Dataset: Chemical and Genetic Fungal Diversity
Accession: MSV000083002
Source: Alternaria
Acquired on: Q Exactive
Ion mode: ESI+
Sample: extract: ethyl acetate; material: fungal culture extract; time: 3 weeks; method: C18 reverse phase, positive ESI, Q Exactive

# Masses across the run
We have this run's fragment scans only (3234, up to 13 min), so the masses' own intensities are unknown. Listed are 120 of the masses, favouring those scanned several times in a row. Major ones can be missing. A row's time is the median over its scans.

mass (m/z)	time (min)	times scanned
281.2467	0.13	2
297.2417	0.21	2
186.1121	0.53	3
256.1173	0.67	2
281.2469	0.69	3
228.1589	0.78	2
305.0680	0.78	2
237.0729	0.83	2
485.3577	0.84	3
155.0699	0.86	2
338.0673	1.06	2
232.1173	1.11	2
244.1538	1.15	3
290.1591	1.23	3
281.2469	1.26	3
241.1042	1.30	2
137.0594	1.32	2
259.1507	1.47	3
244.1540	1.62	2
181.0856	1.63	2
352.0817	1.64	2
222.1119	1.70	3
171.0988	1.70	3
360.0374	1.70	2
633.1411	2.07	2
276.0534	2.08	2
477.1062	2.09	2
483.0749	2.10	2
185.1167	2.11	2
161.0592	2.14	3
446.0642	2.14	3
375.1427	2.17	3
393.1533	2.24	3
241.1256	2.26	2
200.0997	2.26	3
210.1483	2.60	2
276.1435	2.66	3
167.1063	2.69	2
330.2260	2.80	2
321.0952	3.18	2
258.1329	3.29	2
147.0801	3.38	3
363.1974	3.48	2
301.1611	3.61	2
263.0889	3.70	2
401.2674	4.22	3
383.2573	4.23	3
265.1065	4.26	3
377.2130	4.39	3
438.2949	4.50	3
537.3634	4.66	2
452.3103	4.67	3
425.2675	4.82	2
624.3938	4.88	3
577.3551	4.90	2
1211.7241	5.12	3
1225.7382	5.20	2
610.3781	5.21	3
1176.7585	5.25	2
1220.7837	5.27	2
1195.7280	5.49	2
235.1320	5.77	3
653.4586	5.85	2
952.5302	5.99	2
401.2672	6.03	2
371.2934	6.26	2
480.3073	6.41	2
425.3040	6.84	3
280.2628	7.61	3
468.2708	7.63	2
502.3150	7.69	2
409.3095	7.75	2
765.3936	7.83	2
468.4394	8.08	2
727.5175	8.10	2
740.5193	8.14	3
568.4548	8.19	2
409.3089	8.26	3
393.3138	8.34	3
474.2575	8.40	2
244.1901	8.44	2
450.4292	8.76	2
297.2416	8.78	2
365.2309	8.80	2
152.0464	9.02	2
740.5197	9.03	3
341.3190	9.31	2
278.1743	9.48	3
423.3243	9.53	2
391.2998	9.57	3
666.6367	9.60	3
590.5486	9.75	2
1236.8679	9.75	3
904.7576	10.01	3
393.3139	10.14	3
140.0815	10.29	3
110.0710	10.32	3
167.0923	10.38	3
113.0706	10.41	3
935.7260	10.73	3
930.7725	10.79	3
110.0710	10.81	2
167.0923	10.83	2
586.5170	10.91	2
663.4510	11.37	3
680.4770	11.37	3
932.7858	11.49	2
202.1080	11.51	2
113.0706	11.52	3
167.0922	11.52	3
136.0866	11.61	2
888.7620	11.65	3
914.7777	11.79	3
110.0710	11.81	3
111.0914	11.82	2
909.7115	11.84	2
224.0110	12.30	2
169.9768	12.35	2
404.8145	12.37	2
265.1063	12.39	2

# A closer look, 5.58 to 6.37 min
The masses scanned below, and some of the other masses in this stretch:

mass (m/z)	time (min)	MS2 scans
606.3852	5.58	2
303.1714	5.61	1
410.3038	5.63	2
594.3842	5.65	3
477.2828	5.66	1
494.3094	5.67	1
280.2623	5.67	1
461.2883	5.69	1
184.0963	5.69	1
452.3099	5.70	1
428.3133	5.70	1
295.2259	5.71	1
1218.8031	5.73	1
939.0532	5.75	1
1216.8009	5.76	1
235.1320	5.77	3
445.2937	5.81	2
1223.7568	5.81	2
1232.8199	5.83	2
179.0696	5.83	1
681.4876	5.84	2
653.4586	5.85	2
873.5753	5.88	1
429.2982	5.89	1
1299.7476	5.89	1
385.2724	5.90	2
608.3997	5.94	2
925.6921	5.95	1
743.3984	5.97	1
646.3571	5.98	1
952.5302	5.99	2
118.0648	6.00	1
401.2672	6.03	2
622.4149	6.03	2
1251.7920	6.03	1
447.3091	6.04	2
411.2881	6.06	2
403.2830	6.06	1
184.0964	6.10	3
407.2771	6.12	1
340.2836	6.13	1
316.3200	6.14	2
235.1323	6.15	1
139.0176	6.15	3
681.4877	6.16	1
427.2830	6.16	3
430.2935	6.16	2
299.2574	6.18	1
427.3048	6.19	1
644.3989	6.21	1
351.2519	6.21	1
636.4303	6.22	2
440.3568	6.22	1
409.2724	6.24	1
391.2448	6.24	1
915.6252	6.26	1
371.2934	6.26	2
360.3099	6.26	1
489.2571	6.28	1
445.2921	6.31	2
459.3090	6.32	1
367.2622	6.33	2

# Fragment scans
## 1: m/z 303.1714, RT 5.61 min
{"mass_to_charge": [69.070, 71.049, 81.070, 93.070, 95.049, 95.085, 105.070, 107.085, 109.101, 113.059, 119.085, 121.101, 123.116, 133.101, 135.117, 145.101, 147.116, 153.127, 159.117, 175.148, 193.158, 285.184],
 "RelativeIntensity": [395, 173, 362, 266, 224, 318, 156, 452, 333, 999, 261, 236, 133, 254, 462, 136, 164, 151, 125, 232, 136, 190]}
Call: Small ions: 159.117 C12H15+, 153.127 C10H17O+, 147.116 C11H15+, 145.101 C11H13+, 135.117 C10H15+, 133.101 C10H13+, 123.116 C9H15+, 121.101 C9H13+, 119.085 C9H11+, 113.059 C6H9O2+, 109.101 C8H13+, 107.085 C8H11+, 105.070 C8H9+, 95.085 C7H11+, 95.049 C6H7O+, 93.070 C7H9+, 81.070 C6H9+, 71.049 C4H7O+, 69.070 C5H9+. Ranked ion formulas (unconfirmed): C15H28O4P+, score 0.39.

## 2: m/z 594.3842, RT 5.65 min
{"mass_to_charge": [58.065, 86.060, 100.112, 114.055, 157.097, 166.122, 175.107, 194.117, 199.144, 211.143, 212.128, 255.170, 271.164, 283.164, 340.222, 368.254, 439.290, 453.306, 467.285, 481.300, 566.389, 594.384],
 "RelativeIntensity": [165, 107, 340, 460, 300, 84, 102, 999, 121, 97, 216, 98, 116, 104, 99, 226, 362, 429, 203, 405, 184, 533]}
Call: The ion is C30H52N5O7+. (p = 1.00). Likely class: Peptidomimetics.
Peak assignments: 594.384: C30H52N5O7+ precursor | 566.389: C29H52N5O6+ (CO lost) | 481.300: C24H41N4O6+ | 467.285: C23H39N4O6+ | 453.306: C23H41N4O5+ | 439.290: C22H39N4O5+ | 368.254: C19H34N3O4+ | 340.222: C17H30N3O4+ | 283.164: C14H23N2O4+ | 271.164: C13H23N2O4+ | 255.170: C13H23N2O3+ | 212.128: C11H18NO3+ | 211.143: C11H19N2O2+ | 199.144: C10H19N2O2+ | 194.117: C11H16NO2+ | 175.107: C7H15N2O3+ | 166.122: C10H16NO+ | 157.097: C7H13N2O2+ | 114.055: C5H8NO2+ | 100.112: C6H14N+ | 86.060: C4H8NO+ | 58.065: C3H8N+

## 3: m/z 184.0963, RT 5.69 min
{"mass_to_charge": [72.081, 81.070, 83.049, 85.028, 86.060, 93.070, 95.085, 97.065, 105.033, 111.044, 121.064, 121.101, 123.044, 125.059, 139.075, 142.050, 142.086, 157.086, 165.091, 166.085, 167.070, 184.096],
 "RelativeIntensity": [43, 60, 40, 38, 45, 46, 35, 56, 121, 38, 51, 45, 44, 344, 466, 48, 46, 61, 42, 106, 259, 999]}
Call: C9H14NO3+; most likely C9H13NO3 as [M+H]+. No structure assigned. (p = 0.92).
Candidates for C9H13NO3 [M+H]+, with the chance of each: 0.20 3-Aipta, CC(=O)C1=C(O)C(C(C)C)NC1=O | 0.80 other
Peak assignments: 184.096: C9H14NO3+ precursor | 167.070: C9H11O3+ (NH3 lost) | 166.085: C9H12NO2+ (H2O lost) | 157.086: C8H13O3+ (HCN lost) | 142.086: C7H12NO2+ (C2H2O lost) | 142.050: C6H8NO3+ (C3H6 lost) | 139.075: C8H11O2+ (CH3NO lost) | 125.059: C7H9O2+ (C2H5NO lost) | 123.044: C7H7O2+ (C2H7NO lost) | 121.064: C8H9O+ (CH5NO2 lost) | 111.044: C6H7O2+ (C3H7NO lost) | 105.033: C7H5O+ | 97.065: C6H9O+ (C3H5NO2 lost) | 95.085: C7H11+ (C2H3NO3 lost) | 93.070: C7H9+ (C2H5NO3 lost) | 86.060: C4H8NO+ (C5H6O2 lost) | 85.028: C4H5O2+ (C5H9NO lost) | 83.049: C5H7O+ | 81.070: C6H9+ | 72.081: C4H10N+

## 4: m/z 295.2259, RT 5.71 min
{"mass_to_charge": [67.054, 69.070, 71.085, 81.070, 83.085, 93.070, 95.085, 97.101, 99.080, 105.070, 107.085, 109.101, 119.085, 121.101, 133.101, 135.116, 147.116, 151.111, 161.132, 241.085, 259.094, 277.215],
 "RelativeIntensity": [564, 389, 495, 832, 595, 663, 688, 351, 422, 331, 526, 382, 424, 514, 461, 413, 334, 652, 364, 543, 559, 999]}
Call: The ion is C18H31O3+. (p = 1.00).
Peak assignments: 277.215: C18H29O2+ (H2O lost) | 161.132: C12H17+ | 151.111: C10H15O+ | 147.116: C11H15+ | 135.116: C10H15+ | 133.101: C10H13+ | 121.101: C9H13+ | 119.085: C9H11+ | 109.101: C8H13+ | 107.085: C8H11+ | 105.070: C8H9+ | 99.080: C6H11O+ | 97.101: C7H13+ | 95.085: C7H11+ | 93.070: C7H9+ | 83.085: C6H11+ | 81.070: C6H9+ | 71.085: C5H11+ | 69.070: C5H9+ | 67.054: C5H7+

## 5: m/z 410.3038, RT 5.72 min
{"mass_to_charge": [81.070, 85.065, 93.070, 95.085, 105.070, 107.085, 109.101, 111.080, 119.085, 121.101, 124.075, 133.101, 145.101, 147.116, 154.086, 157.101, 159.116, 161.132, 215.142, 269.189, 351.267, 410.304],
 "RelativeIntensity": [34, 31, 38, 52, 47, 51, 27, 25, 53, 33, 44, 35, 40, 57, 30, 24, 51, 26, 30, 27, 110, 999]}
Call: The ion is C27H40NO2+. (p = 0.93).
Peak assignments: 410.304: C27H40NO2+ precursor | 351.267: C25H35O+ (C2H5NO lost) | 269.189: C19H25O+ | 215.142: C15H19O+ | 161.132: C12H17+ | 159.116: C12H15+ | 157.101: C12H13+ | 154.086: C8H12NO2+ | 147.116: C11H15+ | 145.101: C11H13+ | 133.101: C10H13+ | 124.075: C7H10NO+ | 121.101: C9H13+ | 119.085: C9H11+ | 111.080: C7H11O+ | 109.101: C8H13+ | 107.085: C8H11+ | 105.070: C8H9+ | 95.085: C7H11+ | 93.070: C7H9+ | 85.065: C5H9O+ | 81.070: C6H9+

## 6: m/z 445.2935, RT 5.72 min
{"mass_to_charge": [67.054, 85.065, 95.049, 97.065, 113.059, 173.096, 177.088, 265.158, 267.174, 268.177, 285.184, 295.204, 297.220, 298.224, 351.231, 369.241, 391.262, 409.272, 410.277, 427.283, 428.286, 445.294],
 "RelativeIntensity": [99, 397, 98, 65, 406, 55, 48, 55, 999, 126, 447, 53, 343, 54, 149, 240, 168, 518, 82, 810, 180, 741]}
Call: The ion is C27H41O5+. (p = 1.00).
Peak assignments: 445.294: C27H41O5+ precursor | 427.283: C27H39O4+ (H2O lost) | 409.272: C27H37O3+ (2 H2O lost) | 391.262: C27H35O2+ (3 H2O lost) | 369.241: C24H33O3+ (C3H8O2 lost) | 351.231: C24H31O2+ | 297.220: C21H29O+ | 295.204: C21H27O+ | 285.184: C19H25O2+ | 267.174: C19H23O+ | 173.096: C12H13O+ | 113.059: C6H9O2+ | 97.065: C6H9O+ | 95.049: C6H7O+ | 85.065: C5H9O+ | 67.054: C5H7+

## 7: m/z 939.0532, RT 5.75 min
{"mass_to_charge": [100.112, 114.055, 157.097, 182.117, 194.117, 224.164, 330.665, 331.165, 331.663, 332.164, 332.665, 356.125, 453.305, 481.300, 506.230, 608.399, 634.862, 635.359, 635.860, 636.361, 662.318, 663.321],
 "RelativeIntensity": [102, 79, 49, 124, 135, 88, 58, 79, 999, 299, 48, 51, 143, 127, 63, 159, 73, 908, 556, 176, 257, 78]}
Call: Small ions: 114.055 C5H8NO2+, 100.112 C6H14N+.

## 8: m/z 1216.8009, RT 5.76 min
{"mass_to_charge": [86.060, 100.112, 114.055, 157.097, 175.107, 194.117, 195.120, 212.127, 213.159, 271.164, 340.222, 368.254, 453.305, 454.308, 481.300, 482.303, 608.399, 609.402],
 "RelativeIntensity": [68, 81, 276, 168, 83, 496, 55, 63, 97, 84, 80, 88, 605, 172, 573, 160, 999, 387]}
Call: Tentative composition C62H107N10O14+. The selected precursor is its M+1 isotope peak. (p = 0.90)

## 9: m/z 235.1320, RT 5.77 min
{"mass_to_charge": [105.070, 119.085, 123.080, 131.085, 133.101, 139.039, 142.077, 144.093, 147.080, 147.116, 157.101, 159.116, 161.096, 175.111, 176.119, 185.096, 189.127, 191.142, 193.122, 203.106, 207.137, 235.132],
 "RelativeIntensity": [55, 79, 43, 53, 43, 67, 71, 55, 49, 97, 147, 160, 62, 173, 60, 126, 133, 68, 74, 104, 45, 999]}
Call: The ion is C14H19O3+. (p = 1.00). Likely class: Pyrans.
Peak assignments: 235.132: C14H19O3+ precursor | 207.137: C13H19O2+ (CO lost) | 203.106: C13H15O2+ (CH4O lost) | 193.122: C12H17O2+ (C2H2O lost) | 191.142: C13H19O+ (CO2 lost) | 189.127: C13H17O+ (CH2O2 lost) | 185.096: C13H13O+ | 176.119: C12H16O+• | 175.111: C12H15O+ (C2H4O2 lost) | 161.096: C11H13O+ (C3H6O2 lost) | 159.116: C12H15+ (C2H4O3 lost) | 157.101: C12H13+ (C2H6O3 lost) | 147.116: C11H15+ (C3H4O3 lost) | 147.080: C10H11O+ (C4H8O2 lost) | 144.093: C11H12+• | 142.077: C11H10+• | 139.039: C7H7O3+ (C7H12 lost) | 133.101: C10H13+ | 131.085: C10H11+ | 123.080: C8H11O+ | 119.085: C9H11+ | 105.070: C8H9+

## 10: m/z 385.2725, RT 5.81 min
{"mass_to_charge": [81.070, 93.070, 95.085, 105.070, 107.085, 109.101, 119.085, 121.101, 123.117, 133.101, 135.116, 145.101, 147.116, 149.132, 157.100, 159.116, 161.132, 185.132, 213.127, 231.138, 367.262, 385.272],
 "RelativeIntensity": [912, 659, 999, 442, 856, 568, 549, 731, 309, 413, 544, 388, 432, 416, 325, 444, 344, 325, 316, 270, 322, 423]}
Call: The ion is C25H37O3+. (p = 1.00).
Peak assignments: 385.272: C25H37O3+ precursor | 367.262: C25H35O2+ (H2O lost) | 231.138: C15H19O2+ | 213.127: C15H17O+ | 185.132: C14H17+ | 161.132: C12H17+ | 159.116: C12H15+ | 157.100: C12H13+ | 149.132: C11H17+ | 147.116: C11H15+ | 145.101: C11H13+ | 135.116: C10H15+ | 133.101: C10H13+ | 123.117: C9H15+ | 121.101: C9H13+ | 119.085: C9H11+ | 109.101: C8H13+ | 107.085: C8H11+ | 105.070: C8H9+ | 95.085: C7H11+ | 93.070: C7H9+ | 81.070: C6H9+

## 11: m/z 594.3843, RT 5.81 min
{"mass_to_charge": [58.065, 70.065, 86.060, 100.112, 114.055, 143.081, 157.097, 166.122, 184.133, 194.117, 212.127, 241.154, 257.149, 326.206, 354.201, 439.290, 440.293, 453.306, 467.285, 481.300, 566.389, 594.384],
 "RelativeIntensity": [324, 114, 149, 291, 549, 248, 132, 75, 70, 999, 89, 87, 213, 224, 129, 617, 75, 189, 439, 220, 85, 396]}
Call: Level 3: related to the [M+H]+ ion of destruxin B2, CC(C)CC1OC(=O)CCNC(=O)C(C)N(C)C(=O)C(C(C)C)N(C)C(=O)C(C(C)C)NC(=O)C2CCCN2C1=O, with +CH2 (+14.0157 Da). Formula C30H51N5O7, [M+H]+. The scaffold is a hypothesis.
Peak assignments: 594.384: C30H52N5O7+ precursor | 481.300: C24H41N4O6+ | 467.285: C23H39N4O6+ | 453.306: C23H41N4O5+ | 439.290: C22H39N4O5+ | 212.127: C11H18NO3+ | 194.117: C11H16NO2+ | 157.097: C7H13N2O2+ | 114.055: C5H8NO2+ | 100.112: C6H14N+ | 86.060: C4H8NO+ | 70.065: C4H8N+ | 58.065: C3H8N+

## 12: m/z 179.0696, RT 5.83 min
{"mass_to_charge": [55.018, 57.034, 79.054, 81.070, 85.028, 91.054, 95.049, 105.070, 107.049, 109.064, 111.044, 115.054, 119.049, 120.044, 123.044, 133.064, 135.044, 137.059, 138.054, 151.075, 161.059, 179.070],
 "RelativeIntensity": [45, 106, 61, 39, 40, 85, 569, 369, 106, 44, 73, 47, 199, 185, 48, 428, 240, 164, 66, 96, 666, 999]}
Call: C10H11O3+; most likely C10H10O3 as [M+H]+. No structure assigned. (p = 0.86).
Peak assignments: 179.070: C10H11O3+ precursor | 161.059: C10H9O2+ (H2O lost) | 151.075: C9H11O2+ (CO lost) | 137.059: C8H9O2+ (C2H2O lost) | 135.044: C8H7O2+ (C2H4O lost) | 133.064: C9H9O+ (CH2O2 lost) | 123.044: C7H7O2+ (C3H4O lost) | 119.049: C8H7O+ (C2H4O2 lost) | 115.054: C9H7+ (CH2O2 + H2O lost) | 111.044: C6H7O2+ (C4H4O lost) | 109.064: C7H9O+ (C3H2O2 lost) | 107.049: C7H7O+ (C3H4O2 lost) | 105.070: C8H9+ (C2H2O3 lost) | 95.049: C6H7O+ (C4H4O2 lost) | 91.054: C7H7+ (C3H4O3 lost) | 85.028: C4H5O2+ (C6H6O lost) | 81.070: C6H9+ (C4H2O3 lost) | 79.054: C6H7+ | 57.034: C3H5O+ | 55.018: C3H3O+

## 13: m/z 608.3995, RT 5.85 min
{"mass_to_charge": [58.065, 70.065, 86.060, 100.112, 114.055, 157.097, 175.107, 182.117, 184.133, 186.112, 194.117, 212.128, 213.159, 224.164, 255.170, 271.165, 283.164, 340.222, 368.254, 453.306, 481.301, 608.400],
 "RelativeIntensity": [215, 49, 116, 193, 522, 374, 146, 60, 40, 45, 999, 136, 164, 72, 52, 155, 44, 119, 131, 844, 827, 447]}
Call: The ion is C31H54N5O7+. (p = 1.00). Likely class: Peptidomimetics.
Peak assignments: 608.400: C31H54N5O7+ precursor | 481.301: C24H41N4O6+ | 453.306: C23H41N4O5+ | 340.222: C17H30N3O4+ | 283.164: C14H23N2O4+ | 271.165: C13H23N2O4+ | 255.170: C13H23N2O3+ | 224.164: C13H22NO2+ | 213.159: C11H21N2O2+ | 212.128: C11H18NO3+ | 194.117: C11H16NO2+ | 186.112: C9H16NO3+ | 184.133: C10H18NO2+ | 182.117: C10H16NO2+ | 175.107: C7H15N2O3+ | 157.097: C7H13N2O2+ | 114.055: C5H8NO2+ | 100.112: C6H14N+ | 86.060: C4H8NO+ | 70.065: C4H8N+ | 58.065: C3H8N+

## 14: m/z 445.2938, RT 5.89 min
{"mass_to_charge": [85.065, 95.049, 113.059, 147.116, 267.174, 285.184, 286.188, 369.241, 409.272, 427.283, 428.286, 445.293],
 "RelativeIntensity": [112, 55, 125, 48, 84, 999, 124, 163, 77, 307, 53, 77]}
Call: The ion is C27H41O5+. (p = 1.00).
Peak assignments: 445.293: C27H41O5+ precursor | 427.283: C27H39O4+ (H2O lost) | 409.272: C27H37O3+ (2 H2O lost) | 369.241: C24H33O3+ (C3H8O2 lost) | 285.184: C19H25O2+ | 267.174: C19H23O+ | 147.116: C11H15+ | 113.059: C6H9O2+ | 95.049: C6H7O+ | 85.065: C5H9O+

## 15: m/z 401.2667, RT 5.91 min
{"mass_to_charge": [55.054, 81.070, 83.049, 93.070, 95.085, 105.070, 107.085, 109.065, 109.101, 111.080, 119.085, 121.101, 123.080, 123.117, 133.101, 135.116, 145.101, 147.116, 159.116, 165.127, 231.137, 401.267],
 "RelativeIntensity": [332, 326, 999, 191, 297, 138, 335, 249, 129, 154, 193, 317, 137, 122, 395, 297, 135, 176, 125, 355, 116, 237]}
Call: C25H37O4+; most likely C25H36O4 as [M+H]+. No structure assigned. (p = 0.73). Likely class: Prenol lipids.
Peak assignments: 401.267: C25H37O4+ precursor | 231.137: C15H19O2+ | 165.127: C11H17O+ | 159.116: C12H15+ | 147.116: C11H15+ | 145.101: C11H13+ | 135.116: C10H15+ | 133.101: C10H13+ | 123.117: C9H15+ | 123.080: C8H11O+ | 121.101: C9H13+ | 119.085: C9H11+ | 111.080: C7H11O+ | 109.101: C8H13+ | 109.065: C7H9O+ | 107.085: C8H11+ | 105.070: C8H9+ | 95.085: C7H11+ | 93.070: C7H9+ | 83.049: C5H7O+ | 81.070: C6H9+ | 55.054: C4H7+

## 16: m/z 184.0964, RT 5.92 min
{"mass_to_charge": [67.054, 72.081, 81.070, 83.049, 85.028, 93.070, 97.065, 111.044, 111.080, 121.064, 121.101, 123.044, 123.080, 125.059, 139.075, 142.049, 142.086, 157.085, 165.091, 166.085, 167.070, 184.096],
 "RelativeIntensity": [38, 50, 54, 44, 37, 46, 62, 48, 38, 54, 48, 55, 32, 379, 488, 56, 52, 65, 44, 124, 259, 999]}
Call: The ion is C9H14NO3+. (p = 1.00).
Peak assignments: 184.096: C9H14NO3+ precursor | 167.070: C9H11O3+ (NH3 lost) | 166.085: C9H12NO2+ (H2O lost) | 157.085: C8H13O3+ (HCN lost) | 142.086: C7H12NO2+ (C2H2O lost) | 142.049: C6H8NO3+ (C3H6 lost) | 139.075: C8H11O2+ (CH3NO lost) | 125.059: C7H9O2+ (C2H5NO lost) | 123.080: C8H11O+ (CH3NO2 lost) | 123.044: C7H7O2+ (C2H7NO lost) | 121.064: C8H9O+ (CH5NO2 lost) | 111.080: C7H11O+ (C2H3NO2 lost) | 111.044: C6H7O2+ (C3H7NO lost) | 97.065: C6H9O+ (C3H5NO2 lost) | 93.070: C7H9+ (C2H5NO3 lost) | 85.028: C4H5O2+ (C5H9NO lost) | 83.049: C5H7O+ | 81.070: C6H9+ | 72.081: C4H10N+ | 67.054: C5H7+

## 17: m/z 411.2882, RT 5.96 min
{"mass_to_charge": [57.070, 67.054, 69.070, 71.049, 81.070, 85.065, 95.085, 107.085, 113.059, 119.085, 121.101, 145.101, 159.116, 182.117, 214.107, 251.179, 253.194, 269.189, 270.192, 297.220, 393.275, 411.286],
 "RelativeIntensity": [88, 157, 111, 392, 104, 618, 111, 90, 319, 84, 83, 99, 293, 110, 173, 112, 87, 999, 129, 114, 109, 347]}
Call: The ion is C27H39O3+. (p = 1.00). Likely class: Steroids and steroid derivatives.
Peak assignments: 411.286: C27H39O3+ precursor | 297.220: C21H29O+ | 269.189: C19H25O+ | 253.194: C19H25+ | 251.179: C19H23+ | 159.116: C12H15+ | 145.101: C11H13+ | 121.101: C9H13+ | 119.085: C9H11+ | 113.059: C6H9O2+ | 107.085: C8H11+ | 95.085: C7H11+ | 85.065: C5H9O+ | 81.070: C6H9+ | 71.049: C4H7O+ | 69.070: C5H9+ | 67.054: C5H7+ | 57.070: C4H9+

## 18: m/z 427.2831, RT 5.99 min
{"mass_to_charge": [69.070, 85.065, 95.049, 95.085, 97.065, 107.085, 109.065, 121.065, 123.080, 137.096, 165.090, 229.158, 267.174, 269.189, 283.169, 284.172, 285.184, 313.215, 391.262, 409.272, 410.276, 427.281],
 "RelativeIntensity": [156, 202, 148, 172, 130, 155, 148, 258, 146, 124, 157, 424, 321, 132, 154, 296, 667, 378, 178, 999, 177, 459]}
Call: The ion is C27H39O4+. (p = 1.00).
Peak assignments: 427.281: C27H39O4+ precursor | 409.272: C27H37O3+ (H2O lost) | 391.262: C27H35O2+ (2 H2O lost) | 313.215: C21H29O2+ | 285.184: C19H25O2+ | 283.169: C19H23O2+ | 269.189: C19H25O+ | 267.174: C19H23O+ | 229.158: C16H21O+ | 165.090: C10H13O2+ | 137.096: C9H13O+ | 123.080: C8H11O+ | 121.065: C8H9O+ | 109.065: C7H9O+ | 107.085: C8H11+ | 97.065: C6H9O+ | 95.085: C7H11+ | 95.049: C6H7O+ | 85.065: C5H9O+ | 69.070: C5H9+

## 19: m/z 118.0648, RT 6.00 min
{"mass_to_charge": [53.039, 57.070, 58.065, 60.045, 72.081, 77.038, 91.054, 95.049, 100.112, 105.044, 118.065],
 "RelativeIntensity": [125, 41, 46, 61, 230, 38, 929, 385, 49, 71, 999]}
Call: The ion is C8H8N+. (p = 1.00).
Peak assignments: 118.065: C8H8N+ precursor | 91.054: C7H7+ (HCN lost) | 77.038: C6H5+ (C2H3N lost) | 53.039: C4H5+ (C4H3N lost)

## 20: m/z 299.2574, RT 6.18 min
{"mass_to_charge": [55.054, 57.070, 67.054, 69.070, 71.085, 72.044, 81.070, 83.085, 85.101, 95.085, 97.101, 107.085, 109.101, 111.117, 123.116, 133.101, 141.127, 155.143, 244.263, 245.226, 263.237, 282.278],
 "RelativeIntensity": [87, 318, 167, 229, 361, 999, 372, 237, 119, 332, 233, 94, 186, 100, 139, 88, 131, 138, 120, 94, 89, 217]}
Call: C18H35O3+; most likely C18H34O3 as [M+H]+. No structure assigned. (p = 0.74).
Candidates for C18H34O3 [M+H]+, with the chance of each: 0.08 FA 18:1+1O, CCCCCCCCC1OC1CCCCCCCC(=O)O | 0.92 other
Peak assignments: 263.237: C18H31O+ (2 H2O lost) | 245.226: C18H29+ (3 H2O lost) | 155.143: C10H19O+ | 141.127: C9H17O+ | 133.101: C10H13+ | 123.116: C9H15+ | 111.117: C8H15+ | 109.101: C8H13+ | 107.085: C8H11+ | 97.101: C7H13+ | 95.085: C7H11+ | 85.101: C6H13+ | 83.085: C6H11+ | 81.070: C6H9+ | 71.085: C5H11+ | 69.070: C5H9+ | 67.054: C5H7+ | 57.070: C4H9+ | 55.054: C4H7+

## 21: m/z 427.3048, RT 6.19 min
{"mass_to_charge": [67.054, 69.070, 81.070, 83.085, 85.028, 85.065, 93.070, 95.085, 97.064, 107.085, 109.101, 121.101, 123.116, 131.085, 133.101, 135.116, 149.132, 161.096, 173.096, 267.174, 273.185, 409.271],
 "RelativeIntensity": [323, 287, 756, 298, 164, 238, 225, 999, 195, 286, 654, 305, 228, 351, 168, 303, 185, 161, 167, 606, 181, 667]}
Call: C24H43O6+; most likely C24H42O6 as [M+H]+. No structure assigned. A better scan would help confirm this. (p = 0.75).
Peak assignments: 173.096: C12H13O+ | 161.096: C11H13O+ | 149.132: C11H17+ | 135.116: C10H15+ | 133.101: C10H13+ | 131.085: C10H11+ | 123.116: C9H15+ | 121.101: C9H13+ | 109.101: C8H13+ | 107.085: C8H11+ | 97.064: C6H9O+ | 95.085: C7H11+ | 93.070: C7H9+ | 85.065: C5H9O+ | 85.028: C4H5O2+ | 83.085: C6H11+ | 81.070: C6H9+ | 69.070: C5H9+ | 67.054: C5H7+

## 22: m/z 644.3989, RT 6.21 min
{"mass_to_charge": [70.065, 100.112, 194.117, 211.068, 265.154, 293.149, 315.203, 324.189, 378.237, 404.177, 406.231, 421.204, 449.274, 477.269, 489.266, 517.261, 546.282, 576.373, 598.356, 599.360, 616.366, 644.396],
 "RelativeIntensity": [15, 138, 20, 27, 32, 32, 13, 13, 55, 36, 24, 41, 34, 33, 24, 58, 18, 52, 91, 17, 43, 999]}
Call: Precursor loses C2H4 to 616.366, C2H6O to 598.356. Small ions: 100.112 C6H14N+, 70.065 C4H8N+.

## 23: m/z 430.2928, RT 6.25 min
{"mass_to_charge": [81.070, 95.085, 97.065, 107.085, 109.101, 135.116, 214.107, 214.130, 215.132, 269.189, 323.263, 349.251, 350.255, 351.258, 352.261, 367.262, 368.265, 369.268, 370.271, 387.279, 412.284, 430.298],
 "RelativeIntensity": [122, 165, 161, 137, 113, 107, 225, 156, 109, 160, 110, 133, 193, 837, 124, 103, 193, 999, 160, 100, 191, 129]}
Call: Tentative composition C26H40NO4+. A better scan would help confirm this.

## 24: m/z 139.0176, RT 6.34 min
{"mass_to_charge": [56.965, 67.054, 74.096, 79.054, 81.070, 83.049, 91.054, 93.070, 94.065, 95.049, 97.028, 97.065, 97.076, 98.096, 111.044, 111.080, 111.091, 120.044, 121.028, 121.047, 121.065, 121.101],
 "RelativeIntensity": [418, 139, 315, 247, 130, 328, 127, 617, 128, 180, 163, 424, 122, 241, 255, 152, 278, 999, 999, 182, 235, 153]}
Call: Reads as calcium adduct ion (CaC4H7N2O+). A better scan would help confirm this. (p = 0.77)

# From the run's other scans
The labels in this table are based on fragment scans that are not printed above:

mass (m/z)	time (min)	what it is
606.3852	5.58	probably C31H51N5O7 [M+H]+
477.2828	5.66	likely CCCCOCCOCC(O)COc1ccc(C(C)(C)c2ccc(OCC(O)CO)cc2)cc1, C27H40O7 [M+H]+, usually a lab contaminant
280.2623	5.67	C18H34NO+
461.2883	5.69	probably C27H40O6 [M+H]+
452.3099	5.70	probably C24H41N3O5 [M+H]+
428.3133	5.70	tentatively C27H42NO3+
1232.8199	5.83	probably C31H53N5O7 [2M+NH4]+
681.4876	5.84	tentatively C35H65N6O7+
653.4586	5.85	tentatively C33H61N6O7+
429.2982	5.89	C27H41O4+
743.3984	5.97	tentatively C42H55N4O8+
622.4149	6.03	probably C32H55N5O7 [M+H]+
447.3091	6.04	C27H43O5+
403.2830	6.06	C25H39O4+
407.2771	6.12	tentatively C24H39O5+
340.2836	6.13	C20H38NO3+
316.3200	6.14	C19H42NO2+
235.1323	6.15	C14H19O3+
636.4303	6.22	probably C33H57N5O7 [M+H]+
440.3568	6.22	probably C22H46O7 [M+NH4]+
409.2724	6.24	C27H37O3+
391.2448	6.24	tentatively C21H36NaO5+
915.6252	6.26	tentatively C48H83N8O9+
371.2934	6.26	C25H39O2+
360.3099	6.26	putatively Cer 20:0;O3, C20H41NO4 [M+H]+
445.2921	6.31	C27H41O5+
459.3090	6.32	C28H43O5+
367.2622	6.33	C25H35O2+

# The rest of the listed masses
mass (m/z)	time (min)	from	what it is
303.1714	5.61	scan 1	unknown
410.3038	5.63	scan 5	C27H40NO2+
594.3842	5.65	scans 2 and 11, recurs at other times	probably C30H51N5O7 [M+H]+ (perhaps background, or a peak's tail)
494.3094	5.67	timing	probably [M+NH4]+ of the molecule that gives 477.2828 (C27H40O7), usually a lab contaminant
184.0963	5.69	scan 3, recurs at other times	probably C9H13NO3 [M+H]+ (perhaps background, or a peak's tail)
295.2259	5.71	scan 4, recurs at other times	C18H31O3+ (perhaps background, or a peak's tail)
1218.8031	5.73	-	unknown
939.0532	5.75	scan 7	unknown
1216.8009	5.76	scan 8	perhaps an isotope peak of C62H107N10O14+
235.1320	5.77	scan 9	C14H19O3+
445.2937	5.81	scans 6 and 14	C27H41O5+
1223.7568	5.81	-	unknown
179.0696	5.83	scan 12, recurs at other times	probably C10H10O3 [M+H]+ (perhaps background, or a peak's tail)
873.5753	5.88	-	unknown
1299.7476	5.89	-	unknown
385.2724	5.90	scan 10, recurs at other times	C25H37O3+ (perhaps background, or a peak's tail)
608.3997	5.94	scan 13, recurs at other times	C31H54N5O7+ (perhaps background, or a peak's tail)
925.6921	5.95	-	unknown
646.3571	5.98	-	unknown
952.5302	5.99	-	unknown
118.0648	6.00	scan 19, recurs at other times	C8H8N+ (perhaps background, or a peak's tail)
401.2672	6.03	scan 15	probably C25H36O4 [M+H]+
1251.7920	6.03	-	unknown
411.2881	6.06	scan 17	C27H39O3+
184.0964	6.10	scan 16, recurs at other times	C9H14NO3+ (perhaps background, or a peak's tail)
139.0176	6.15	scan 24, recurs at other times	probably a calcium adduct ion (perhaps background, or a peak's tail)
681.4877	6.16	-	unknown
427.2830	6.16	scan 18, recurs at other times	C27H39O4+ (perhaps background, or a peak's tail)
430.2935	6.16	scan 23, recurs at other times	tentatively C26H40NO4+ (perhaps background, or a peak's tail)
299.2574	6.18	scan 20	probably C18H34O3 [M+H]+
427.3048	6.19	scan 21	probably C24H42O6 [M+H]+
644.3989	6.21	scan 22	unknown
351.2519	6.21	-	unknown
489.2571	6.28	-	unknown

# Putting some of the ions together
- At 5.66 min, 2 masses probably come from one molecule, likely CCCCOCCOCC(O)COc1ccc(C(C)(C)c2ccc(OCC(O)CO)cc2)cc1 (C27H40O7), usually a lab contaminant: 477.2828 [M+H]+ and 494.3094 [M+NH4]+.